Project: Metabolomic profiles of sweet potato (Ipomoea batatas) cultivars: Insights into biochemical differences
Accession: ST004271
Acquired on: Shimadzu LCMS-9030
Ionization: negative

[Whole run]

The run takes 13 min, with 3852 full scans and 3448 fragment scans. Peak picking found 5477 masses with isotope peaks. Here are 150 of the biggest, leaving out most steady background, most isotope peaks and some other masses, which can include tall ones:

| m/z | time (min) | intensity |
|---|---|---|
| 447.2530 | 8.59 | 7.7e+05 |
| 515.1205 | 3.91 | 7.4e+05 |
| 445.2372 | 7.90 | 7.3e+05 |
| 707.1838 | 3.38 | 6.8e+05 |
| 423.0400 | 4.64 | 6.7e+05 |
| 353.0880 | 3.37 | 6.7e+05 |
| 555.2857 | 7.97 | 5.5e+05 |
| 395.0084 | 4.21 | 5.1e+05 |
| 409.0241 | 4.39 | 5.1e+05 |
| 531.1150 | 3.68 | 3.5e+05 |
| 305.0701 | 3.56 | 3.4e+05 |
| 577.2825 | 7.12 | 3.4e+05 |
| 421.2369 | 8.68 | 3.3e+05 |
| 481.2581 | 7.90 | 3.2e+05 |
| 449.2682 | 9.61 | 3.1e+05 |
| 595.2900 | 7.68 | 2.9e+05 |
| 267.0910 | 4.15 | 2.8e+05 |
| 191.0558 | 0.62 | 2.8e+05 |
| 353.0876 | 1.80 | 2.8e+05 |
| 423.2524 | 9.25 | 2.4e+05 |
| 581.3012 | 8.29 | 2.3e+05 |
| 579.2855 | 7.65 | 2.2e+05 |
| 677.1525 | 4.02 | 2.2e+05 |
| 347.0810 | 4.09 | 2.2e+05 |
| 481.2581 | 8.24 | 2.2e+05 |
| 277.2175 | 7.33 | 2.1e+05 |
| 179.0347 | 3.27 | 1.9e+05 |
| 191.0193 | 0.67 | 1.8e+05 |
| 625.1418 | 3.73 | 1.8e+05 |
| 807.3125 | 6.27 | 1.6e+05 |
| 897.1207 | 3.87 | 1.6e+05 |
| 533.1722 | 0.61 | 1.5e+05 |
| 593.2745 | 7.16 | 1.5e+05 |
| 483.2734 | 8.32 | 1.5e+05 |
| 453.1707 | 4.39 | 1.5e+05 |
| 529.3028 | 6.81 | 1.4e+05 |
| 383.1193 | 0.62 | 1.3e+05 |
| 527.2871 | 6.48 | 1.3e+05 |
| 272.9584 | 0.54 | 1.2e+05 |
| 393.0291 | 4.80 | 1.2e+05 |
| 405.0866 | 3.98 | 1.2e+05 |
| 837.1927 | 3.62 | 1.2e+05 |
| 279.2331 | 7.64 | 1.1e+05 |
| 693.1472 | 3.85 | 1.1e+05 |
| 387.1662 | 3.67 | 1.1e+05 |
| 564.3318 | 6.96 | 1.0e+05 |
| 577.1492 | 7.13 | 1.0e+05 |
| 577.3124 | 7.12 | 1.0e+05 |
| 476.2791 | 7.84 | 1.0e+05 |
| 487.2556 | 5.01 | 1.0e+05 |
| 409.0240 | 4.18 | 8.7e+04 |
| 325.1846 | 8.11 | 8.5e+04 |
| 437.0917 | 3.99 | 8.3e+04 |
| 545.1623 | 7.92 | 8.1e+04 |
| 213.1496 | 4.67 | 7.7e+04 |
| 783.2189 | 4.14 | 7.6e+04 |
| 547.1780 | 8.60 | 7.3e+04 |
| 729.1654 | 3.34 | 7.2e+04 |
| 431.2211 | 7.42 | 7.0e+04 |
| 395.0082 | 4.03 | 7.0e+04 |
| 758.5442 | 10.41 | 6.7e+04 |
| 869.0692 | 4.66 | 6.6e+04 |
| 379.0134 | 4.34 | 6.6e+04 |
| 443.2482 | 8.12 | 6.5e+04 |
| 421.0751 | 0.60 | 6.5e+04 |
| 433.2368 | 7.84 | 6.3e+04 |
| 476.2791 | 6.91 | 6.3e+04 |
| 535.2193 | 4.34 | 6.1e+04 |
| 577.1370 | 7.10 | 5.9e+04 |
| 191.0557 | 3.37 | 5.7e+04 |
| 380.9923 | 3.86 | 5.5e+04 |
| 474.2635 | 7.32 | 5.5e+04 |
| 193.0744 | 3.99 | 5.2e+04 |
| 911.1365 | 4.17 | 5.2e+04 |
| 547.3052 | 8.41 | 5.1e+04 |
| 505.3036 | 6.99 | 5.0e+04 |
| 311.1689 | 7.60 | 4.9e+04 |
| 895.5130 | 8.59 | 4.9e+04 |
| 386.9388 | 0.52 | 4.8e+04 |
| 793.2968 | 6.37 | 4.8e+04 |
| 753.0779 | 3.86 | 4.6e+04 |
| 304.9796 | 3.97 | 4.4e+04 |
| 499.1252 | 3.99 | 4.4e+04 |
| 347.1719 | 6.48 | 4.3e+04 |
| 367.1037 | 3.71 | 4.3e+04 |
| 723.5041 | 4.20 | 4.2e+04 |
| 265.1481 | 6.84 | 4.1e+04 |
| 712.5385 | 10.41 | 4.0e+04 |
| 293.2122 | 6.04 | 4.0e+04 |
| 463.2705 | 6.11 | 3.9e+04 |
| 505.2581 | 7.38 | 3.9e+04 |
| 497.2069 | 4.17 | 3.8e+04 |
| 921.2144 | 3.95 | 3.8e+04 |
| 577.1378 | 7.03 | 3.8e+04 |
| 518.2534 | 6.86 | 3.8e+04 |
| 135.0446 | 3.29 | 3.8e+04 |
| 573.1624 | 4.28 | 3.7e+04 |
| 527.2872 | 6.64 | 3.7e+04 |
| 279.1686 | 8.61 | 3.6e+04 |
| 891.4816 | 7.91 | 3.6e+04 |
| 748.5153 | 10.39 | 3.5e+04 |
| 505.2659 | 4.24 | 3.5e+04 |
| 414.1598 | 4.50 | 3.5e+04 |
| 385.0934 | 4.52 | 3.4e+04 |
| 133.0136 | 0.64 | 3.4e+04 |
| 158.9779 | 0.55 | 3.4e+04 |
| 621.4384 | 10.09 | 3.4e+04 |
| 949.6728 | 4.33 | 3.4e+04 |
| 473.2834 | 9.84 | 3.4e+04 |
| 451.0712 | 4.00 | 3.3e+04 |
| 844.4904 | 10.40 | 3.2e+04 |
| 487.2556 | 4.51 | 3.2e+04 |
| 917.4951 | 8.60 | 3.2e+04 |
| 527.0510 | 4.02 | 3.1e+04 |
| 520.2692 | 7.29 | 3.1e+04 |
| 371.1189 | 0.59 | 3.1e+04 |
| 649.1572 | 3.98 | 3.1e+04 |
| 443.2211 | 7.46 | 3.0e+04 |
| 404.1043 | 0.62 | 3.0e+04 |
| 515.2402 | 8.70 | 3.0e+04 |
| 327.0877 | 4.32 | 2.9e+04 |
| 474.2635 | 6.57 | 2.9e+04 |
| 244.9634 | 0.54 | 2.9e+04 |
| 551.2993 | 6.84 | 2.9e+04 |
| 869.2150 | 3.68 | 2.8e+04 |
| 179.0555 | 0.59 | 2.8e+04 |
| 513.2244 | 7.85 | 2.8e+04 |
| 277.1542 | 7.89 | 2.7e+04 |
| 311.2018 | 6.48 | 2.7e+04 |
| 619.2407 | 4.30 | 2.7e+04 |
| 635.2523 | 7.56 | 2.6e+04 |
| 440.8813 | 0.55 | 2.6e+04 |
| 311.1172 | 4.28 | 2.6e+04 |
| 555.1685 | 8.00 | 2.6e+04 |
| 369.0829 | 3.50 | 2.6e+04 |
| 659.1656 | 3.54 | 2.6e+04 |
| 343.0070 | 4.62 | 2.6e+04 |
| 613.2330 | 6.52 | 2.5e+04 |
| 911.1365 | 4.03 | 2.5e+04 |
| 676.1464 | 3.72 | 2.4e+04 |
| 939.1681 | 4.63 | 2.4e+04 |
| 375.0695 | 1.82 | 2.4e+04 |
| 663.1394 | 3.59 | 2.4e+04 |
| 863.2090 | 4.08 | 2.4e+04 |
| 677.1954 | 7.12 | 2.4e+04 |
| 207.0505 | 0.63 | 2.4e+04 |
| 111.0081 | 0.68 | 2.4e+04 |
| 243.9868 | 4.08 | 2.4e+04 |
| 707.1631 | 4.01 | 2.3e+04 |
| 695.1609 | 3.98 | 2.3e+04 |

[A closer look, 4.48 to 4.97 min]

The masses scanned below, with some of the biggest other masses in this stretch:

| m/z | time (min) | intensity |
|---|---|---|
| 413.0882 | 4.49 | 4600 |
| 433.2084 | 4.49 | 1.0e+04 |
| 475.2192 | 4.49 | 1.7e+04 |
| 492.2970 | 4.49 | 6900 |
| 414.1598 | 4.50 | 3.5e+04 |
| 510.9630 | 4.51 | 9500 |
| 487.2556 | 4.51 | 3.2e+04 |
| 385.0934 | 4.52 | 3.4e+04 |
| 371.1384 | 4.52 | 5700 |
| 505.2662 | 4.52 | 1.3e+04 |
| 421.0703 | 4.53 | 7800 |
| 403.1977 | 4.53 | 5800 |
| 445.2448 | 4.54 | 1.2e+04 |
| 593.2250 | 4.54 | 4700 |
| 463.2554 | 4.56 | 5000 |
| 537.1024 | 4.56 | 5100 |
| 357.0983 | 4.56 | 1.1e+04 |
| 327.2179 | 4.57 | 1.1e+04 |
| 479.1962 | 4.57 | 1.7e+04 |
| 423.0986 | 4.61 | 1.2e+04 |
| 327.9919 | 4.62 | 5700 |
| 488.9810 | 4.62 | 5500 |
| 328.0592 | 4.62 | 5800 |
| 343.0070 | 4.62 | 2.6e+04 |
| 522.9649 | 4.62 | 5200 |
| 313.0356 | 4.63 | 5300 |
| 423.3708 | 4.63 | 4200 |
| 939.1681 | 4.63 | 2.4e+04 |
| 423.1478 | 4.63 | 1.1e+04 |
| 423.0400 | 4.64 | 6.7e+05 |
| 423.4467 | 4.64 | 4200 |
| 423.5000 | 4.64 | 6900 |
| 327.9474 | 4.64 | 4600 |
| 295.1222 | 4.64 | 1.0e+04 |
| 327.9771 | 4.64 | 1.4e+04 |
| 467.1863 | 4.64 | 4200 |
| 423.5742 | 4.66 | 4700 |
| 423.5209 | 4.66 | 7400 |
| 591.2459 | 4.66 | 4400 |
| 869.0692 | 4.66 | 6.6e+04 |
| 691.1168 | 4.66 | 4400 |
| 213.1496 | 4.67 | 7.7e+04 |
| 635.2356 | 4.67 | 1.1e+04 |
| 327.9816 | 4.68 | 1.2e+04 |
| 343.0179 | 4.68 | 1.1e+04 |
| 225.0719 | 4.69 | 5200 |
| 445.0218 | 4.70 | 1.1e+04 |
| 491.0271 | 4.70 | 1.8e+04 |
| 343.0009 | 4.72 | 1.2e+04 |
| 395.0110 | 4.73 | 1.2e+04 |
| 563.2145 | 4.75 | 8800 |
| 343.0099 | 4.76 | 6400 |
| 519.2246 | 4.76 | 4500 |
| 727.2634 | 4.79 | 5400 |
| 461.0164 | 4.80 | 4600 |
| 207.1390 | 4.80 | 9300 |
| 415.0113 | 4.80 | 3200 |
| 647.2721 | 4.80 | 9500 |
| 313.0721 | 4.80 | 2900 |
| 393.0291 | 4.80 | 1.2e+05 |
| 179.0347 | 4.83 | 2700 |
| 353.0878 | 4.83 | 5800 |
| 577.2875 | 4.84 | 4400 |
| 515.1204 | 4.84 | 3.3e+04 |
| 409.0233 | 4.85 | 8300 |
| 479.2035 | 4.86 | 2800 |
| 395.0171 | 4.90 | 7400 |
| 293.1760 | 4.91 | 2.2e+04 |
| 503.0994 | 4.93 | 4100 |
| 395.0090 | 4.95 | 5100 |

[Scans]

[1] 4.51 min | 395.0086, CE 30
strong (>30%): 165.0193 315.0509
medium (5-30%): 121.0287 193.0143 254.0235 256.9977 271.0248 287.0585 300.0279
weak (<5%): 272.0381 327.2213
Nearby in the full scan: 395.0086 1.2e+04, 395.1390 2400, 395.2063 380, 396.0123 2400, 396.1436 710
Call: Likely formula C16H12O10S ([M-H]-, ion C16H11O10S-). Confidence 0.99. Class: Flavonoids.
Peak assignments:
  m/z 121.0287 C7H5O2-
  m/z 165.0193 C8H5O4-
  m/z 193.0143 C9H5O5-
  m/z 300.0279 C15H8O7-•
  m/z 315.0509 C16H11O7- (loss of SO3)
Ranked candidates for C16H12O10S [M-H]-:
  Rhamnetin 3-O-sulfate, COc1cc(O)c2c(=O)c(OS(=O)(=O)O)c(-c3ccc(O)c(O)c3)oc2c1: 7%
  COc1cc(O)c2c(=O)c(O)c(-c3ccc(O)c(OS(=O)(=O)O)c3)oc2c1 (in silico): 7%
  none of these: 86%

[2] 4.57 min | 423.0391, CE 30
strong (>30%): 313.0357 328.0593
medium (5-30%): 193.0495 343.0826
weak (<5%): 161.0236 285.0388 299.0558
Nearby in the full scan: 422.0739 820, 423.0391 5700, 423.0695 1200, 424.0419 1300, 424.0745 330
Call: Likely formula C18H16O10S ([M-H]-, ion C18H15O10S-). Confidence 0.97. Class: Flavonoids.
Peak assignments:
  m/z 193.0495 C10H9O4-
  m/z 313.0357 C16H9O7-
  m/z 328.0593 C17H12O7-•
  m/z 343.0826 C18H15O7- (loss of SO3)
Ranked candidates for C18H16O10S [M-H]-:
  Mikanin 3-O-sulfate, COc1ccc(-c2oc3cc(OC)c(OC)c(O)c3c(=O)c2OS(=O)(=O)O)cc1: 6%
  Quercetin 7,3',4'-trimethyl ether 3-sulfate, COc1cc(O)c2c(=O)c(OS(=O)(=O)O)c(-c3ccc(OC)c(OC)c3)oc2c1: 4%
  COc1ccc(-c2oc3cc(OS(=O)(=O)O)c(OC)c(O)c3c(=O)c2OC)cc1 (in silico): 4%
  none of these: 86%

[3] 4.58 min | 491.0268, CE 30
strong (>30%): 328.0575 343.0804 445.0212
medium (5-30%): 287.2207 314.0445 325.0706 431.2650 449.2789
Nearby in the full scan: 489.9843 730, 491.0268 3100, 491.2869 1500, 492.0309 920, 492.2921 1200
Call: The ion is C19H16NaO12S-. Another ion of the same compound would help confirm this. Confidence 0.97.
Peak assignments:
  m/z 445.0212 C18H14NaO10S- (loss of CH2O2)

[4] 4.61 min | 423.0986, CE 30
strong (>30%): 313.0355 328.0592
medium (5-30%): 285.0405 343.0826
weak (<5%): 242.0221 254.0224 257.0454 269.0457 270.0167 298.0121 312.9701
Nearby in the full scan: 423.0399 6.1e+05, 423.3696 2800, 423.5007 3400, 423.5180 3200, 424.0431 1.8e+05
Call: Candidate ion formulas, none certain: C17H19N4O7S- 0.24. The spectrum may be mixed.

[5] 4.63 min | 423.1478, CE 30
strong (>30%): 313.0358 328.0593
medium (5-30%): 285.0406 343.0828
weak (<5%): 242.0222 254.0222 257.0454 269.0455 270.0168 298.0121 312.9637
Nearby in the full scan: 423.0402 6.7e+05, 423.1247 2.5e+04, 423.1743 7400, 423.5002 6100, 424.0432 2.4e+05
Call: Candidate ion formulas, none certain: C24H23O7- 0.24. The spectrum may be mixed.

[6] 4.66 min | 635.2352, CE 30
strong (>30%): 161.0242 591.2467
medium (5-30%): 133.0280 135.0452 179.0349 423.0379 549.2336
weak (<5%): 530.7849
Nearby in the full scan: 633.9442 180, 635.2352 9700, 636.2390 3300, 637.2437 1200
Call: Likely formula C31H40O14 ([M-H]-, ion C31H39O14-). Confidence 0.97.
Peak assignments:
  m/z 135.0452 C8H7O2-
  m/z 161.0242 C9H5O3-
  m/z 179.0349 C9H7O4-
  m/z 549.2336 C28H37O11- (loss of C3H2O3)
  m/z 591.2467 C30H39O12- (loss of CO2)

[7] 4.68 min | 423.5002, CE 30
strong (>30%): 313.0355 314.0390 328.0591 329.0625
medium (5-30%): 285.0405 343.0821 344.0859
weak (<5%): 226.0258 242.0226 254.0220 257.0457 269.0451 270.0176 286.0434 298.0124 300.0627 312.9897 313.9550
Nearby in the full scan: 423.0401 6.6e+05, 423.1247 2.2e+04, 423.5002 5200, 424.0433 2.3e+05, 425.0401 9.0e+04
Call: Reads as multiply charged ion. Another ion of the same compound would help confirm this. Confidence 0.90. The spectrum may be mixed.

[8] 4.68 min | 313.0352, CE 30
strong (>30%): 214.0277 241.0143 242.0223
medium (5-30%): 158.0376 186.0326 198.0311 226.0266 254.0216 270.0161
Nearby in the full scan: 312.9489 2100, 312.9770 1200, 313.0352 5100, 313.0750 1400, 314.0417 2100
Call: Comes out with scan 2, whose fragments include this mass, so it may be a piece formed before the scan. Without that clue: Likely formula C16H10O7 ([M-H]-, ion C16H9O7-). Confidence 0.74. The spectrum may be mixed.
Peak assignments:
  m/z 158.0376 C10H6O2-•
  m/z 186.0326 C11H6O3-•

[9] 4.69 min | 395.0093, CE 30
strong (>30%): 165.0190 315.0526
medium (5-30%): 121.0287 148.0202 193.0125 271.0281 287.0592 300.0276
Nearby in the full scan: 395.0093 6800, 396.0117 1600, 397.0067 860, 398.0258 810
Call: Likely formula C16H12O10S ([M-H]-, ion C16H11O10S-). Confidence 0.99.
Peak assignments:
  m/z 121.0287 C7H5O2-
  m/z 165.0190 C8H5O4-
  m/z 300.0276 C15H8O7-•
Ranked candidates for C16H12O10S [M-H]-:
  Rhamnetin 3-O-sulfate, COc1cc(O)c2c(=O)c(OS(=O)(=O)O)c(-c3ccc(O)c(O)c3)oc2c1: 7%
  COc1cc(O)c2c(=O)c(O)c(-c3ccc(O)c(OS(=O)(=O)O)c3)oc2c1 (in silico): 7%
  none of these: 86%

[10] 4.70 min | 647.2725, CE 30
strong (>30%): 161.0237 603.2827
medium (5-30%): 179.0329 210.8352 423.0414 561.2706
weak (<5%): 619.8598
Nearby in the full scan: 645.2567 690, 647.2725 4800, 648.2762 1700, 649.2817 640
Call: Likely formula C33H44O13 ([M-H]-, ion C33H43O13-). Confidence 0.97.
Peak assignments:
  m/z 161.0237 C9H5O3-
  m/z 561.2706 C30H41O10- (loss of C3H2O3)
  m/z 603.2827 C32H43O11- (loss of CO2)

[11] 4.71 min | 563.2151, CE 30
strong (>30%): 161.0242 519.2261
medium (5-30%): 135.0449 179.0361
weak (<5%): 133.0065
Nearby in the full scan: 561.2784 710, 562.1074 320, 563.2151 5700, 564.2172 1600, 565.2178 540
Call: Likely formula C28H36O12 ([M-H]-, ion C28H35O12-). Confidence 0.99.
Peak assignments:
  m/z 135.0449 C8H7O2-
  m/z 161.0242 C9H5O3-

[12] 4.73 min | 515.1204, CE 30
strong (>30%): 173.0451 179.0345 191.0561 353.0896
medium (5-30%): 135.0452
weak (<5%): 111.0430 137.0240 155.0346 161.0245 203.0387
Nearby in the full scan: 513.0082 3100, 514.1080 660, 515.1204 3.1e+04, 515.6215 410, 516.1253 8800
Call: Likely 3,4-di-O-caffeoylquinic acid, O=C(C=Cc1ccc(O)c(O)c1)OC1CC(O)(C(=O)O)CC(O)C1OC(=O)C=Cc1ccc(O)c(O)c1 (C25H24O12, [M-H]-). Confidence 0.70. Class: Organooxygen compounds.
Peak assignments:
  m/z 135.0452 C8H7O2- (*C=Cc1ccc(O)c(O)c1)
  m/z 155.0346 C7H7O4-
  m/z 161.0245 C9H5O3- (*C(=O)C=Cc1ccc(O)c(O)c1)
  m/z 173.0451 C7H9O5-
  m/z 179.0345 C9H7O4- caffeate
  m/z 191.0561 C7H11O6- quinate
Ranked candidates for C25H24O12 [M-H]-:
  3,4-di-O-caffeoylquinic acid, O=C(C=Cc1ccc(O)c(O)c1)OC1CC(O)(C(=O)O)CC(O)C1OC(=O)C=Cc1ccc(O)c(O)c1: 70%
  Isochlorogenic acid A, O=C(C=Cc1ccc(O)c(O)c1)OC1CC(O)(C(=O)O)CC(OC(=O)C=Cc2ccc(O)c(O)c2)C1O: 5%
  none of these: 25%

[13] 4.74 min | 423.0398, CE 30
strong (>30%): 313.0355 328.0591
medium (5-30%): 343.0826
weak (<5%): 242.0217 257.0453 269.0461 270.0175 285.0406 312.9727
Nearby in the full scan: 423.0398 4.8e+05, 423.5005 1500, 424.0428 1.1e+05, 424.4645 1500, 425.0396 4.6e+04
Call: Likely formula C18H16O10S ([M-H]-, ion C18H15O10S-). Confidence 0.98. Class: Flavonoids.
Peak assignments:
  m/z 285.0406 C15H9O6-
  m/z 313.0355 C16H9O7-
  m/z 328.0591 C17H12O7-•
  m/z 343.0826 C18H15O7- (loss of SO3)
Ranked candidates for C18H16O10S [M-H]-:
  Mikanin 3-O-sulfate, COc1ccc(-c2oc3cc(OC)c(OC)c(O)c3c(=O)c2OS(=O)(=O)O)cc1: 6%
  Quercetin 7,3',4'-trimethyl ether 3-sulfate, COc1cc(O)c2c(=O)c(OS(=O)(=O)O)c(-c3ccc(OC)c(OC)c3)oc2c1: 4%
  COc1ccc(-c2oc3cc(OS(=O)(=O)O)c(OC)c(O)c3c(=O)c2OC)cc1 (in silico): 4%
  none of these: 86%

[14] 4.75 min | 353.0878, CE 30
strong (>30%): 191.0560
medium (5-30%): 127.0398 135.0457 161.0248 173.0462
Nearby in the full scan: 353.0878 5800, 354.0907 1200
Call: Level 2: Chlorogenic Acid | C16H18O9 | [M-H]- | O=C(C=Cc1ccc(O)c(O)c1)OC1CC(O)(C(=O)O)CC(O)C1O. Belongs to Organooxygen compounds.
Peak assignments:
  m/z 127.0398 C6H7O3-
  m/z 135.0457 C8H7O2- (*C=Cc1ccc(O)c(O)c1)
  m/z 161.0248 C9H5O3- (*C(=O)C=Cc1ccc(O)c(O)c1)
  m/z 173.0462 C7H9O5- (*C1CC(O)(C(=O)O)CC(O)C1O)
  m/z 191.0560 C7H11O6- quinate

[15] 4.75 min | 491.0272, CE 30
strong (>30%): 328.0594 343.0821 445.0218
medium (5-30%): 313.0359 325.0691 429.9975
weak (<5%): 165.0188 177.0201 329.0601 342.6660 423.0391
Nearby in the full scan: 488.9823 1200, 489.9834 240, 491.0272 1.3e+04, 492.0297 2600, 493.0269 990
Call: The ion is C19H16NaO12S-. Another ion of the same compound would help confirm this. Confidence 0.97.
Peak assignments:
  m/z 325.0691 C16H14NaO6-
  m/z 328.0594 C17H12O7-•
  m/z 343.0821 C18H15O7-
  m/z 445.0218 C18H14NaO10S- (loss of CH2O2)

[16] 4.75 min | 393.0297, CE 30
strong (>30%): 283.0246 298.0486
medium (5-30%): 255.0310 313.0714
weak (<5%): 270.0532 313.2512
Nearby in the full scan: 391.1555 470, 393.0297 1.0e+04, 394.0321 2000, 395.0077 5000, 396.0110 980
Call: Likely formula C17H14O9S ([M-H]-, ion C17H13O9S-). Confidence 0.99.
Peak assignments:
  m/z 298.0486 C16H10O6-•
  m/z 313.0714 C17H13O6- (loss of SO3)

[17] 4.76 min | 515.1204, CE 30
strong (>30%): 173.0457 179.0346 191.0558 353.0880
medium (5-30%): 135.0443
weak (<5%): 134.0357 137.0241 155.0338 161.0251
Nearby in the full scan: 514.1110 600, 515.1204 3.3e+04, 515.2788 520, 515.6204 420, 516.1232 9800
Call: The ion is C25H23O12-. Confidence 1.00. Class: Organooxygen compounds.
Peak assignments:
  m/z 135.0443 C8H7O2-
  m/z 173.0457 C7H9O5-
  m/z 179.0346 C9H7O4-
  m/z 191.0558 C7H11O6-
  m/z 353.0880 C16H17O9-

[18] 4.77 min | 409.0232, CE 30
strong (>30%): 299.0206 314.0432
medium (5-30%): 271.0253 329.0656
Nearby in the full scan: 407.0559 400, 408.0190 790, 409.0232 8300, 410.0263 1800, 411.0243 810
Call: Likely formula C17H14O10S ([M-H]-, ion C17H13O10S-). Confidence 0.99. Class: Flavonoids.
Peak assignments:
  m/z 314.0432 C16H10O7-•
  m/z 329.0656 C17H13O7- (loss of SO3)

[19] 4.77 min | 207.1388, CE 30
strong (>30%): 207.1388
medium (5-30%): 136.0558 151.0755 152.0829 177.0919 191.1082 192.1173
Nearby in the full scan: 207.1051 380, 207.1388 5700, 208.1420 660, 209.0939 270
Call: The ion is C13H19O2-. Confidence 0.98.
Peak assignments:
  m/z 151.0755 C9H11O2- (loss of C4H8)
  m/z 177.0919 C11H13O2- (loss of C2H6)
  m/z 191.1082 C12H15O2- (loss of CH4)
  m/z 207.1388 C13H19O2- precursor
Ranked candidates for C13H20O2 [M-H]-:
  2-methoxy-4-methyl-3-pentylphenol, CCCCCc1c(C)ccc(O)c1OC: 8%
  COc1c(C(C)C)ccc(C(C)C)c1O (in silico): 3%
  none of these: 89%

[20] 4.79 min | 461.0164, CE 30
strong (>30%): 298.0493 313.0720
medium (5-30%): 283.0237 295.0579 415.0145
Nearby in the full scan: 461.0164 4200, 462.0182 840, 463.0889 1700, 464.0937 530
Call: Elutes with scan 16, and together they fit one molecule, C17H14O9S, as [M-H]- there and [M-H+HCOONa]- here. So this ion is probably C18H14NaO11S-.
Peak assignments:
  m/z 295.0579 C15H12NaO5-
  m/z 313.0720 C17H13O6-

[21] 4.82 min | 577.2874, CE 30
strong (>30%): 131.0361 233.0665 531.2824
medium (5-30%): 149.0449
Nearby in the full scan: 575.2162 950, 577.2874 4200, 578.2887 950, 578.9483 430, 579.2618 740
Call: The ion is C27H45O13-. Confidence 0.91.
Peak assignments:
  m/z 149.0449 C5H9O5-
  m/z 233.0665 C9H13O7-
  m/z 531.2824 C26H43O11- (loss of CH2O2)

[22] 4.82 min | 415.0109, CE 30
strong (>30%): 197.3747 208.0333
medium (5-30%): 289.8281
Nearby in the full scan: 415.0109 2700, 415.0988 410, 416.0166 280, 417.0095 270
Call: Comes out with scan 16, and the two masses fit one molecule, C17H14O9S, as [M-H]- there and [M+Na-2H]- here. That would make the ion C17H12NaO9S-.

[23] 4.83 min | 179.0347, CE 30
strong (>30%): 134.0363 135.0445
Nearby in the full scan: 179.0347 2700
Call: The ion is C9H7O4-. May be an in-source fragment. Confidence 0.91.
Peak assignments:
  m/z 134.0363 C8H6O2-•
  m/z 135.0445 C8H7O2- (loss of CO2)

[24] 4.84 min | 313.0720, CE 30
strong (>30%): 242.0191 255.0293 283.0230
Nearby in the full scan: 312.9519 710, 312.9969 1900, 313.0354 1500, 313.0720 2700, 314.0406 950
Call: Comes out with scan 16, whose fragments include this mass, so it may be a piece formed before the scan. Going by this scan only: Tentatively Jaranol, COc1cc(O)c2c(=O)c(OC)c(-c3ccc(O)cc3)oc2c1 or a related isomer (C17H14O6, [M-H]-). Confidence 0.52. The spectrum may be mixed.
Ranked candidates for C17H14O6 [M-H]-:
  Jaranol, COc1cc(O)c2c(=O)c(OC)c(-c3ccc(O)cc3)oc2c1: 27%
  Ermanin, COc1ccc(-c2oc3cc(O)cc(O)c3c(=O)c2OC)cc1: 5%
  none of these: 68%

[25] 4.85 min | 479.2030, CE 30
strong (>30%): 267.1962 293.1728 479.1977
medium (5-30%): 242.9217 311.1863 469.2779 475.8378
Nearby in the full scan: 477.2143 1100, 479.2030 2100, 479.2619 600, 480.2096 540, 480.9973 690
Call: Candidate ion formulas, none certain: C23H31N2O9- 0.20.

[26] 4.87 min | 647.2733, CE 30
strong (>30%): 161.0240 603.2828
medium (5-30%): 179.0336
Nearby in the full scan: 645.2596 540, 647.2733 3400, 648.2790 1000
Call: Likely formula C33H44O13 ([M-H]-, ion C33H43O13-). Confidence 0.97.
Peak assignments:
  m/z 161.0240 C9H5O3-
  m/z 179.0336 C9H7O4-
  m/z 603.2828 C32H43O11- (loss of CO2)

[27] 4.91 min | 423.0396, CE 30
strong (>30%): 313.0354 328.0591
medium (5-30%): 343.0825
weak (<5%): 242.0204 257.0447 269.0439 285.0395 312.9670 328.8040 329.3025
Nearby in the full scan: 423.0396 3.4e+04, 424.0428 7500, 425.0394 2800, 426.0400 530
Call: Likely formula C18H16O10S ([M-H]-, ion C18H15O10S-). Confidence 0.98. Class: Flavonoids.
Peak assignments:
  m/z 313.0354 C16H9O7-
  m/z 328.0591 C17H12O7-•
  m/z 343.0825 C18H15O7- (loss of SO3)
Ranked candidates for C18H16O10S [M-H]-:
  Mikanin 3-O-sulfate, COc1ccc(-c2oc3cc(OC)c(OC)c(O)c3c(=O)c2OS(=O)(=O)O)cc1: 6%
  Quercetin 7,3',4'-trimethyl ether 3-sulfate, COc1cc(O)c2c(=O)c(OS(=O)(=O)O)c(-c3ccc(OC)c(OC)c3)oc2c1: 4%
  COc1ccc(-c2oc3cc(OS(=O)(=O)O)c(OC)c(O)c3c(=O)c2OC)cc1 (in silico): 4%
  none of these: 86%

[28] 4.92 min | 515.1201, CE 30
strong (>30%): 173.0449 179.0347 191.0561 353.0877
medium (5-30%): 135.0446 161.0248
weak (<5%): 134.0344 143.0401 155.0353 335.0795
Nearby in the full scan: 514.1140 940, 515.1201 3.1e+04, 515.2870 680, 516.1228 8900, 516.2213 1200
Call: [M-H]-, C25H24O12, c1c(C=CC(=O)OC2C(O)CC(O)(C(=O)O)CC2OC(=O)C=Cc2ccc(O)c(O)c2)ccc(O)c1O, 3,4-di-O-caffeoylquinic acid [level 2] Alternative with the same formula: Isochlorogenic acid A (O=C(C=Cc1ccc(O)c(O)c1)OC1CC(O)(C(=O)O)CC(OC(=O)C=Cc2ccc(O)c(O)c2)C1O). (Organic oxygen compounds > Organooxygen compounds).
Peak assignments:
  m/z 135.0446 C8H7O2-
  m/z 155.0353 C7H7O4-
  m/z 161.0248 C9H5O3-
  m/z 173.0449 C7H9O5-
  m/z 179.0347 C9H7O4-
  m/z 191.0561 C7H11O6-
  m/z 353.0877 C16H17O9-

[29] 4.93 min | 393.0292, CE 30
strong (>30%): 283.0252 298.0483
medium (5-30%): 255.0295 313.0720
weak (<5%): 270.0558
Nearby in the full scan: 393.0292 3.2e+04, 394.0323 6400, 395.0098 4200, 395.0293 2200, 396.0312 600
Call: Likely formula C17H14O9S ([M-H]-, ion C17H13O9S-). Confidence 0.99.
Peak assignments:
  m/z 298.0483 C16H10O6-•
  m/z 313.0720 C17H13O6- (loss of SO3)

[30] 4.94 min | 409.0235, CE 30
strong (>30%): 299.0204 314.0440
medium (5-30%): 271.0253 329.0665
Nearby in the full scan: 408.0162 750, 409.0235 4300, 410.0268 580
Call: Likely formula C17H14O10S ([M-H]-, ion C17H13O10S-). Confidence 0.99. Class: Flavonoids.
Peak assignments:
  m/z 314.0440 C16H10O7-•
  m/z 329.0665 C17H13O7- (loss of SO3)

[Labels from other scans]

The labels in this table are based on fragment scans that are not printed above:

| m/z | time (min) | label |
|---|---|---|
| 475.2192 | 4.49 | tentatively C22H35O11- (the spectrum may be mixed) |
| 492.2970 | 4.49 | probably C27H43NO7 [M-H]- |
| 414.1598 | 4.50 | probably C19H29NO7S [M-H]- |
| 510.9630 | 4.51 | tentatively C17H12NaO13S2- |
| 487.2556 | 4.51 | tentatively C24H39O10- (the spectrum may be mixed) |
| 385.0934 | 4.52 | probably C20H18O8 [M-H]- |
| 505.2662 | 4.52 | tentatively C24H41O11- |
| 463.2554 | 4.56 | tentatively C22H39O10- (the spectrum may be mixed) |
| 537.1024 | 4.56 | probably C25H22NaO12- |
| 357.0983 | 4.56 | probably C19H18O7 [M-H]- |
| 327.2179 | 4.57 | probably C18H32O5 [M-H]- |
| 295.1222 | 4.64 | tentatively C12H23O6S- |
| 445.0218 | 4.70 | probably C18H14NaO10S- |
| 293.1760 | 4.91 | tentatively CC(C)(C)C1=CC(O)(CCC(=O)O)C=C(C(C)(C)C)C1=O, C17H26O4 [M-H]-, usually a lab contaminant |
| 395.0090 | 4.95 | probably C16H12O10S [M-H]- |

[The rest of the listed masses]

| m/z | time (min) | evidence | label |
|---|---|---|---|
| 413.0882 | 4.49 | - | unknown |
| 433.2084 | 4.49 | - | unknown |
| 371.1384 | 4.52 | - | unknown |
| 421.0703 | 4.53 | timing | probably [M+Cl]- of the molecule that gives 385.0934 (C20H18O8) |
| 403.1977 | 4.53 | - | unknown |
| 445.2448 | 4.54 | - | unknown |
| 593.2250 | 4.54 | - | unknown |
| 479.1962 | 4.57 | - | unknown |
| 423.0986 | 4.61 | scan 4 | unknown |
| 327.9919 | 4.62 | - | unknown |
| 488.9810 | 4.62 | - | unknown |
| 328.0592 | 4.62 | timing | probably an in-source fragment of the molecule that gives 423.0400 (C18H16O10S) |
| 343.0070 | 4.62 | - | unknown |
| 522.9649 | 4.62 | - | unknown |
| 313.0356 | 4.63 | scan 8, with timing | C16H9O7-, probably an in-source fragment of the molecule that gives 423.0400 (C18H16O10S) |
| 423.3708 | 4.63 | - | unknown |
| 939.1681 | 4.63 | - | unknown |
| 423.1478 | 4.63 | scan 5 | unknown |
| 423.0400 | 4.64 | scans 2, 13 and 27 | probably C18H16O10S [M-H]- |
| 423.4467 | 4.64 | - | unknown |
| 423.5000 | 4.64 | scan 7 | probably a multiply charged ion |
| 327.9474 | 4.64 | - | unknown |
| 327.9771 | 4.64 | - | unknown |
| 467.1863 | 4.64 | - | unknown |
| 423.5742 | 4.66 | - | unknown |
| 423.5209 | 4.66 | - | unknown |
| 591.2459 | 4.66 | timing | probably an in-source fragment of the molecule that gives 635.2356 (C31H40O14) |
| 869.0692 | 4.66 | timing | probably [2M+Na-2H]- of the molecule that gives 423.0400 (C18H16O10S) |
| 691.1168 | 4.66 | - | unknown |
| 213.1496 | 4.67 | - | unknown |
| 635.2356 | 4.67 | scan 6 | probably C31H40O14 [M-H]- |
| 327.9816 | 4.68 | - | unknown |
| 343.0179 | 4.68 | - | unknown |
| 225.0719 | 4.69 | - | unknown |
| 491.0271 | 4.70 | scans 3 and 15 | probably C19H16NaO12S- |
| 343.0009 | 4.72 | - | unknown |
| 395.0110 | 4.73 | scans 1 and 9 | probably C16H12O10S [M-H]- |
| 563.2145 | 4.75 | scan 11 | probably C28H36O12 [M-H]- |
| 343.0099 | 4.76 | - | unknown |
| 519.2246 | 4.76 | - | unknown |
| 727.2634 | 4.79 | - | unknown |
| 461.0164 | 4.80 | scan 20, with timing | probably [M-H+HCOONa]- of the molecule that gives 393.0291 (C17H14O9S) |
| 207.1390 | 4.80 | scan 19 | C13H19O2- |
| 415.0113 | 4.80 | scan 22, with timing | probably [M+Na-2H]- of the molecule that gives 393.0291 (C17H14O9S) |
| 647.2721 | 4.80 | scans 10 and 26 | probably C33H44O13 [M-H]- |
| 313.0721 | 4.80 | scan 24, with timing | tentatively Jaranol or an isomer, C17H14O6 [M-H]- (the spectrum may be mixed), though it may just be an in-source fragment of the molecule that gives 393.0291 (C17H14O9S) |
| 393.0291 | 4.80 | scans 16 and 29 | probably C17H14O9S [M-H]- |
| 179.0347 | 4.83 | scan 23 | C9H7O4- |
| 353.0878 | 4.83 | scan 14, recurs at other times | putatively Chlorogenic Acid, C16H18O9 [M-H]- (perhaps background, or a peak's tail) |
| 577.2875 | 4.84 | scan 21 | C27H45O13- |
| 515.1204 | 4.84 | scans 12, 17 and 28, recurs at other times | likely 3,4-di-O-caffeoylquinic acid, C25H24O12 [M-H]- (perhaps background, or a peak's tail) |
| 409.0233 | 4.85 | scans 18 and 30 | probably C17H14O10S [M-H]- |
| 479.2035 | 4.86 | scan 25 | unknown |
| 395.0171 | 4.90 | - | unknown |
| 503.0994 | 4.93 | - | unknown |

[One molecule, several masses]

- At 4.52 min, 2 masses probably come from one molecule, C20H18O8: 385.0934 [M-H]- and 421.0703 [M+Cl]-.
- At 4.64 min, 4 masses probably come from one molecule, C18H16O10S: 423.0400 [M-H]-, 869.0692 [2M+Na-2H]-, 313.0356 fragment and 328.0592 fragment.
- At 4.67 min, 2 masses probably come from one molecule, C31H40O14: 635.2356 [M-H]- and 591.2459 fragment.
- At 4.80 min, 3 masses probably come from one molecule, C17H14O9S: 393.0291 [M-H]-, 415.0113 [M+Na-2H]- and 461.0164 [M-H+HCOONa]-.